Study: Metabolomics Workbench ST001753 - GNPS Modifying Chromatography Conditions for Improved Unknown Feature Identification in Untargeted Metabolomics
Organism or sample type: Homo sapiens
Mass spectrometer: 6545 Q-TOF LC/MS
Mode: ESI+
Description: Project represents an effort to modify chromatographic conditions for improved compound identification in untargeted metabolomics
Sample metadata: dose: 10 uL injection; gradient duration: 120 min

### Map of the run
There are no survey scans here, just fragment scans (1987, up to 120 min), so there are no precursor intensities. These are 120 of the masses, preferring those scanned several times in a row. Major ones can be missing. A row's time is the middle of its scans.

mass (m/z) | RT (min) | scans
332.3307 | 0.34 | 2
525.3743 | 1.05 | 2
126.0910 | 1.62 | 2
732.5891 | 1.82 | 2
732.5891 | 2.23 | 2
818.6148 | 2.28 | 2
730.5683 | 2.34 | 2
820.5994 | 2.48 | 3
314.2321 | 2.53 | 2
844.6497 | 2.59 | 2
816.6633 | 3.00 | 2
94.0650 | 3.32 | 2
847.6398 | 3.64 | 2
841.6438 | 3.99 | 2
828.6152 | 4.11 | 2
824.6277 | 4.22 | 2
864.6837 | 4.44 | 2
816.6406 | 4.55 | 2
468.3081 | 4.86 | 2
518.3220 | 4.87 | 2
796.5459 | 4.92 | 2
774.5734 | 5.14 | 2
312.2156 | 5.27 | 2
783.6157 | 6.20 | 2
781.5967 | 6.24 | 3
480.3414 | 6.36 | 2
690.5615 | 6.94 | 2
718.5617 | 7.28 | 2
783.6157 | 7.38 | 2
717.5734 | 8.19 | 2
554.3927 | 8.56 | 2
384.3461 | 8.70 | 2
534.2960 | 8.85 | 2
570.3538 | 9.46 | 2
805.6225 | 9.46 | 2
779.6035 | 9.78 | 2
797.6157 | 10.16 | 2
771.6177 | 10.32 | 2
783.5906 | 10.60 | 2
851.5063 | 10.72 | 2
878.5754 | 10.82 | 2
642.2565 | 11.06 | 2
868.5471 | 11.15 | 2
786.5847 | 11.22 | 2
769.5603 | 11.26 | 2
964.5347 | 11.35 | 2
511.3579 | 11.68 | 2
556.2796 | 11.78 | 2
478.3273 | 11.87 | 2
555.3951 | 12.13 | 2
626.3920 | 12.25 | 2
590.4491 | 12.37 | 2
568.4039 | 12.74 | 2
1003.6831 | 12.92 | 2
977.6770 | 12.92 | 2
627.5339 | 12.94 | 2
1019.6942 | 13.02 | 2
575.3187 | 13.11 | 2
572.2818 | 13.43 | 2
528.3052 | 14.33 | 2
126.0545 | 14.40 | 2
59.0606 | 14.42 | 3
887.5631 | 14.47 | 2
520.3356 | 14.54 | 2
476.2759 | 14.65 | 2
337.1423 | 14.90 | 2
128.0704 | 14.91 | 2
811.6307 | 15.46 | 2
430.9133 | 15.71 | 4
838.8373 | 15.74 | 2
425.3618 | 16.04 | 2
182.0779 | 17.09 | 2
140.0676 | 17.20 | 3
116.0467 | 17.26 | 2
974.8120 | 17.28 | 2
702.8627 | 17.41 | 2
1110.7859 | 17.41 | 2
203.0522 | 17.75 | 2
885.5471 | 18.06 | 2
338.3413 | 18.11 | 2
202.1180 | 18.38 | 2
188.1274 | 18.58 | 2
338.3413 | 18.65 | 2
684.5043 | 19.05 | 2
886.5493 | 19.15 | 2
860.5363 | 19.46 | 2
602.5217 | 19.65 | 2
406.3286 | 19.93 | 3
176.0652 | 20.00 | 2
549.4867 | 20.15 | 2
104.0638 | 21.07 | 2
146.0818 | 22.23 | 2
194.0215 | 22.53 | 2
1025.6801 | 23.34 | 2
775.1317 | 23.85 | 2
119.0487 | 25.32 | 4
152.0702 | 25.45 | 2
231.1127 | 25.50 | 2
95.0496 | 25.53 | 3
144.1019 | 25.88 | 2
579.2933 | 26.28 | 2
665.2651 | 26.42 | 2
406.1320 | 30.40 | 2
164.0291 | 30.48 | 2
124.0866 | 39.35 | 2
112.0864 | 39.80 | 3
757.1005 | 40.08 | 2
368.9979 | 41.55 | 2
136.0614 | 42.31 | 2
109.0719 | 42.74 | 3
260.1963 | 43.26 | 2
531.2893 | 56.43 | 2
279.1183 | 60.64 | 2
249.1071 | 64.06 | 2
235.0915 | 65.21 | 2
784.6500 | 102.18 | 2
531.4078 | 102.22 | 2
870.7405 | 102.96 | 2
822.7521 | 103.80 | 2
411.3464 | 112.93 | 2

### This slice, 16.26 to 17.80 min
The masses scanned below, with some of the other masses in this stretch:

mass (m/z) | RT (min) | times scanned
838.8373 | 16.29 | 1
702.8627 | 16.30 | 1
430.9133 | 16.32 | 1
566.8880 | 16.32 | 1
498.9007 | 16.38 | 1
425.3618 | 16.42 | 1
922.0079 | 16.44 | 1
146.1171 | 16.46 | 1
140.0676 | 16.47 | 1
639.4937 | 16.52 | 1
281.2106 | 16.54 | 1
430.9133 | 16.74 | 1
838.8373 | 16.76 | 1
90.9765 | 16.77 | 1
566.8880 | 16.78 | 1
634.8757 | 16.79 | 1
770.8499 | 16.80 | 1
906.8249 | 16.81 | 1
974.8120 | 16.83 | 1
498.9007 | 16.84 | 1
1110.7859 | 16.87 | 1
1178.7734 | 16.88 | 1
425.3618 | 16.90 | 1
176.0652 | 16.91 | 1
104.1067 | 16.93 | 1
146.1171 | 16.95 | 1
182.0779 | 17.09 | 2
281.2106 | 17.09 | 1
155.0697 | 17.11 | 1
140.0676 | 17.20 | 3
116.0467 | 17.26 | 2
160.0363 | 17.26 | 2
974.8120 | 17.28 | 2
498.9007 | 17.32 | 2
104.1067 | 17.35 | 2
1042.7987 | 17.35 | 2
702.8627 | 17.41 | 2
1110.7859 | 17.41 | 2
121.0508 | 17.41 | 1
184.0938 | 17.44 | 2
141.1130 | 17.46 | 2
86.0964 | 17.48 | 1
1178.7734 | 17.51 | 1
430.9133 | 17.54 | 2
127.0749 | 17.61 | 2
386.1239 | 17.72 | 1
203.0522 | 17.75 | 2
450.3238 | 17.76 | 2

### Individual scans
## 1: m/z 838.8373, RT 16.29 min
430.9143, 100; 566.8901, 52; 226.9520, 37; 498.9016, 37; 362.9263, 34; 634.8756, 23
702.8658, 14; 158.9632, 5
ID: Likely salt cluster ion.

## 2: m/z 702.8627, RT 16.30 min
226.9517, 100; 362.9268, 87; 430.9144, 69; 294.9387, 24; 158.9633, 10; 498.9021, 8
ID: Likely salt cluster ion.

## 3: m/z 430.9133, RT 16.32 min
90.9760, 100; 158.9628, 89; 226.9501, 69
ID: Likely salt cluster ion.

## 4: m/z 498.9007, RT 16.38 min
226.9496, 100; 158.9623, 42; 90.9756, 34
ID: Likely salt cluster ion.

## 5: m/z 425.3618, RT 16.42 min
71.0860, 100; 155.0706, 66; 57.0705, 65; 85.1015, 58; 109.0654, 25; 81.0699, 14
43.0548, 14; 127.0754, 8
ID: Level 2: DINCH | C26H48O4 | [M+H]+ | CC(C)CCCCCCOC(=O)C1CCCCC1C(=O)OCCCCCCC(C)C.
Peaks:
- 57.0705: C4H9+
- 71.0860: C5H11+
- 81.0699: C6H9+
- 85.1015: C6H13+
- 109.0654: C7H9O+
- 127.0754: C7H11O2+
- 155.0706: C8H11O3+

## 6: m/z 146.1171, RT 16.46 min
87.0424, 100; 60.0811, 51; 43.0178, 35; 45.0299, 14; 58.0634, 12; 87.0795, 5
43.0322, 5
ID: Putatively Deoxycarnitine (C7H16NO2, [M]+): C[N+](C)(C)CCCC(=O)O. (Fatty Acyls).
Peaks:
- 43.0178: C2H3O+
- 60.0811: C3H10N+ protonated trimethylamine

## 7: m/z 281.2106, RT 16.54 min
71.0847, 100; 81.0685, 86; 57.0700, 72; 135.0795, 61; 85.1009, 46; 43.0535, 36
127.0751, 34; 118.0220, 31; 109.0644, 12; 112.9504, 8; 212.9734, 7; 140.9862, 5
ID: Ion formula C17H29O3+; adduct and structure open.
Peaks:
- 43.0535: C3H7+
- 57.0700: C4H9+
- 71.0847: C5H11+
- 85.1009: C6H13+
- 109.0644: C7H9O+
- 127.0751: C7H11O2+
- 135.0795: C9H11O+

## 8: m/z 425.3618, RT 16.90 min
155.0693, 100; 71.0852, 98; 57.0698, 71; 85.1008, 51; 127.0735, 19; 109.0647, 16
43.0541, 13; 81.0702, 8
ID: Neutral formula C26H48O4 ([M+H]+); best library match DINCH, SMILES CC(C)CCCCCCOC(=O)C1CCCCC1C(=O)OCCCCCCC(C)C.
Peaks:
- 57.0698: C4H9+
- 71.0852: C5H11+
- 81.0702: C6H9+
- 85.1008: C6H13+
- 109.0647: C7H9O+
- 155.0693: C8H11O3+

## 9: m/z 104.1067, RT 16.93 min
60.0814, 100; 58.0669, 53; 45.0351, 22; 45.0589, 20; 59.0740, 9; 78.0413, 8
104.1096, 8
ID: Ion formula probably C5H14NO+. The call may need more than this one scan.
Peaks:
- 60.0814: C3H10N+

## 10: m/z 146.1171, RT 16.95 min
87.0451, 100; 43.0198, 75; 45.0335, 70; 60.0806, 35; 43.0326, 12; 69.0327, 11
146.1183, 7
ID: Ion C7H16NO2+, likely [M]+ of C7H16NO2; structure open.
Peaks:
- 45.0335: C2H5O+
- 60.0806: C3H10N+
- 69.0327: C4H5O+
- 87.0451: C4H7O2+
- 146.1183: C7H16NO2+ precursor
Possible structures for C7H16NO2 [M]+ (probability):
- Deoxycarnitine, C[N+](C)(C)CCCC(=O)O, p=0.49
- Acetylcholine, CC(=O)OCC[N+](C)(C)C, p=0.10
- not listed, p=0.41

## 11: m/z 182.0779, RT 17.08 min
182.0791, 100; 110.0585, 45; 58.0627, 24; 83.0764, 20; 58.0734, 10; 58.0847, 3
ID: Ion formula probably C7H13NNaO3+.

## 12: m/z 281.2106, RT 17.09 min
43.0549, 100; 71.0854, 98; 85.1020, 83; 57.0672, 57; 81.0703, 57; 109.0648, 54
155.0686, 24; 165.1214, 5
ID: Ion formula C17H29O3+; adduct and structure open.
Peaks:
- 43.0549: C3H7+
- 71.0854: C5H11+
- 81.0703: C6H9+
- 85.1020: C6H13+
- 109.0648: C7H9O+

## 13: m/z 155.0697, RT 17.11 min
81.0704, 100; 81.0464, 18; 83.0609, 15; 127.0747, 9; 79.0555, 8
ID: Ion C8H11O3+, likely [M+H]+ of C8H10O3; structure open.
Peaks:
- 81.0704: C6H9+
- 127.0747: C7H11O2+
Possible structures for C8H10O3 [M+H]+ (probability):
- hexahydrophthalic anhydride, O=C1OC(=O)C2CCCCC12, p=0.11
- not listed, p=0.89

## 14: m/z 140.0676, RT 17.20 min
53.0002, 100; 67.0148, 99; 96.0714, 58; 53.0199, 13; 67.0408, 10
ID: Ion C5H11NNaO2+, likely [M+Na]+ of C5H11NO2; structure open.
Peaks:
- 53.0002: CH2NaO+
- 67.0148: C2H4NaO+
Possible structures for C5H11NO2 [M+Na]+ (probability):
- Amyl nitrite, CC(C)CCON=O, p=0.33
- not listed, p=0.67

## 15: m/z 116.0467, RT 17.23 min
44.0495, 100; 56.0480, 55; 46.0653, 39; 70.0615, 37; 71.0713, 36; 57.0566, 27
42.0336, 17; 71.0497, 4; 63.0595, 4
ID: Ion formula probably C6H7NNa+. May be an in-source fragment.

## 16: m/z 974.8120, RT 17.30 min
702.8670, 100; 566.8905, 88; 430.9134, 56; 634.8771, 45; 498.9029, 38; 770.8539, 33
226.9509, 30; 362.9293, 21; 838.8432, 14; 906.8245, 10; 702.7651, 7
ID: Likely salt cluster ion.

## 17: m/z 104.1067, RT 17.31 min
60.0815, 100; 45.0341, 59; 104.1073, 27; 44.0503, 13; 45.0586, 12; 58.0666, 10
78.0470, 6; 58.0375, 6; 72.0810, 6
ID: [M]+, C5H14NO, C[N+](C)(C)CCO, Choline [level 2]. (Organic nitrogen compounds > Organonitrogen compounds).
Peaks:
- 44.0503: C2H6N+
- 45.0341: C2H5O+
- 60.0815: C3H10N+ protonated trimethylamine
- 104.1073: C5H14NO+ precursor

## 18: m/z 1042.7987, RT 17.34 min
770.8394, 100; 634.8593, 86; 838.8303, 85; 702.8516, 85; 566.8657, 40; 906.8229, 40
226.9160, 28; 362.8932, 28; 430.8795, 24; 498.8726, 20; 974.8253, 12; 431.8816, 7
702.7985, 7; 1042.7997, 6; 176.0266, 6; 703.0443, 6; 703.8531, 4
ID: Likely salt cluster ion. A better scan would help confirm this.

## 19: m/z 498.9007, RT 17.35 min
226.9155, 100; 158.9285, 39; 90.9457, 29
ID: Likely salt cluster ion. A better scan would help confirm this.

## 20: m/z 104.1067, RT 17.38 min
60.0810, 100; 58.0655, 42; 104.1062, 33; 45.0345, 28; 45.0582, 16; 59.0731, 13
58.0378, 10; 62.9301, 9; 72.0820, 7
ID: C5H14NO, seen as [M]+. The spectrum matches Choline, C[N+](C)(C)CCO (MSI level 2). (Organonitrogen compounds).
Peaks:
- 45.0345: C2H5O+
- 58.0655: C3H8N+ dimethyliminium
- 60.0810: C3H10N+ protonated trimethylamine
- 104.1062: C5H14NO+ precursor

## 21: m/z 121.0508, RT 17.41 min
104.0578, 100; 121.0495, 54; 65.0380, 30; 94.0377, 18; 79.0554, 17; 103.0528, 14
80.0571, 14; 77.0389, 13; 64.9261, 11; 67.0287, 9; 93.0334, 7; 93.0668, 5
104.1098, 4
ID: Ion formula probably C5H5N4+. The call may need more than this one scan. Much of the strong signal is not assigned to this ion.

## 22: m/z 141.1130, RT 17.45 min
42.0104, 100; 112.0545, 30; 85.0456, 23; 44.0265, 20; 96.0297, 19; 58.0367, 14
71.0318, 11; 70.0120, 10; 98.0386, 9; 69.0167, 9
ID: Ion formula C6H13N4+; adduct and structure open. A better scan would help confirm this. Much of the strong signal is not assigned to this ion.

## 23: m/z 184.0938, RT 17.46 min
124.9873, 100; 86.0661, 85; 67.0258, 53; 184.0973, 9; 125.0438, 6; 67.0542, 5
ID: Ion formula C7H15NNaO3+; adduct and structure open. Another ion of the same compound would help confirm this. Much of the strong signal is not assigned to this ion.

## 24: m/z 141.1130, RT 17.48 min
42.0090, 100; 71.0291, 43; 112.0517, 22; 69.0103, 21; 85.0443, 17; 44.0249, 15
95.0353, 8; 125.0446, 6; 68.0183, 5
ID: Ion C6H13N4+, likely [M+H]+ of C6H12N4; structure open.
Possible structures for C6H12N4 [M+H]+ (probability):
- Methenamine, C1N2CN3CN1CN(C2)C3, p=0.20
- not listed, p=0.80

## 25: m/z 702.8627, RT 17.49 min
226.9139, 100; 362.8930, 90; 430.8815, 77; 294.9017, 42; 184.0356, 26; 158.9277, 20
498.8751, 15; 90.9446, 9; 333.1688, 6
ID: Likely salt cluster ion. A better scan would help confirm this.

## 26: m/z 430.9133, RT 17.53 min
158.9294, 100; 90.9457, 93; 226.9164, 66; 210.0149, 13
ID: Likely salt cluster ion.

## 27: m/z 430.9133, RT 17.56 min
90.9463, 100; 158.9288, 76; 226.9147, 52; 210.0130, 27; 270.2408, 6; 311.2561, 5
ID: Likely salt cluster ion.

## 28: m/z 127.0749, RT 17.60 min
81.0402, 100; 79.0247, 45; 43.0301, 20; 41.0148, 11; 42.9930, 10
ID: Ion formula probably C7H11O2+. A better scan would help confirm this. Much of the strong signal is not assigned to this ion.

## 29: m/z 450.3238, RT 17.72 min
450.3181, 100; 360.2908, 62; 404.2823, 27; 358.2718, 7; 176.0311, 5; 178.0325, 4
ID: Losses from the precursor: C2H6O to 404.2823. Formula candidates: C23H48NO5S+, score 0.44.

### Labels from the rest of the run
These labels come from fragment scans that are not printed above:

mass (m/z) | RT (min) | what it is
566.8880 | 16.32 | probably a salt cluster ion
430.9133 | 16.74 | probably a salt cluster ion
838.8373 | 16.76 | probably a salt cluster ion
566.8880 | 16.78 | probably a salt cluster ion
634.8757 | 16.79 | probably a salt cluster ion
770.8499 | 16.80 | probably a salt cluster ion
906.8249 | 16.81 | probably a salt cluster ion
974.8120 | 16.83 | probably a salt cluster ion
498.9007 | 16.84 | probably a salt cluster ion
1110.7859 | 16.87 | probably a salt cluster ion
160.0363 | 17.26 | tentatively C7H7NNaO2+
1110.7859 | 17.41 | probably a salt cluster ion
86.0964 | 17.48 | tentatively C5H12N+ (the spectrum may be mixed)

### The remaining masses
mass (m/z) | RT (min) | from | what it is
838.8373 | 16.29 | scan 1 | probably a salt cluster ion
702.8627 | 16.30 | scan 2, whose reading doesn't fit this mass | no label
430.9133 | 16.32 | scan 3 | probably a salt cluster ion
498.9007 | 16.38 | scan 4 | probably a salt cluster ion
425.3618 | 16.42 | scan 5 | putatively DINCH, C26H48O4 [M+H]+, usually a lab contaminant
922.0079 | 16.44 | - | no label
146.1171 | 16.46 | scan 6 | putatively Deoxycarnitine, C7H16NO2 [M]+
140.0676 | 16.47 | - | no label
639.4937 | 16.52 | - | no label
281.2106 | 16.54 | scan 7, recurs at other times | C17H29O3+ (perhaps background, or a peak's tail)
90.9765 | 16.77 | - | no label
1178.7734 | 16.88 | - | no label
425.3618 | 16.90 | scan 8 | putatively DINCH, C26H48O4 [M+H]+, usually a lab contaminant
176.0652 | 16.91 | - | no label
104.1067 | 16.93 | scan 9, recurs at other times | tentatively C5H14NO+ (perhaps background, or a peak's tail)
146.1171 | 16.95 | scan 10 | probably C7H16NO2 [M]+
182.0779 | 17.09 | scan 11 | tentatively C7H13NNaO3+
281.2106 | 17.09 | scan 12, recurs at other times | C17H29O3+ (perhaps background, or a peak's tail)
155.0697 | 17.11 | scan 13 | probably C8H10O3 [M+H]+
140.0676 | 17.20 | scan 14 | probably C5H11NO2 [M+Na]+
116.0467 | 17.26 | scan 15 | tentatively C6H7NNa+
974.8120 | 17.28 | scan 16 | probably a salt cluster ion
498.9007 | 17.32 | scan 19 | probably a salt cluster ion
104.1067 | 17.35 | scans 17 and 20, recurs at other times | putatively Choline, C5H14NO [M]+ (perhaps background, or a peak's tail)
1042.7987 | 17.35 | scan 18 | probably a salt cluster ion
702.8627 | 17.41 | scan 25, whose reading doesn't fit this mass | no label
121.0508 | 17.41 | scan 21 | tentatively C5H5N4+ (the spectrum may be mixed)
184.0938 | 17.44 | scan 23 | probably C7H15NNaO3+ (the spectrum may be mixed)
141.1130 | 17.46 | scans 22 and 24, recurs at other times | probably C6H12N4 [M+H]+ (perhaps background, or a peak's tail)
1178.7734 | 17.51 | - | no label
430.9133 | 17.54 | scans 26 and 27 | probably a salt cluster ion
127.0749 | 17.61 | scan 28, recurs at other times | tentatively C7H11O2+ (the spectrum may be mixed) (perhaps background, or a peak's tail)
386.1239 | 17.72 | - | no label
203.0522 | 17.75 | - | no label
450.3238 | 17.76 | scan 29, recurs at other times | no label (perhaps background, or a peak's tail)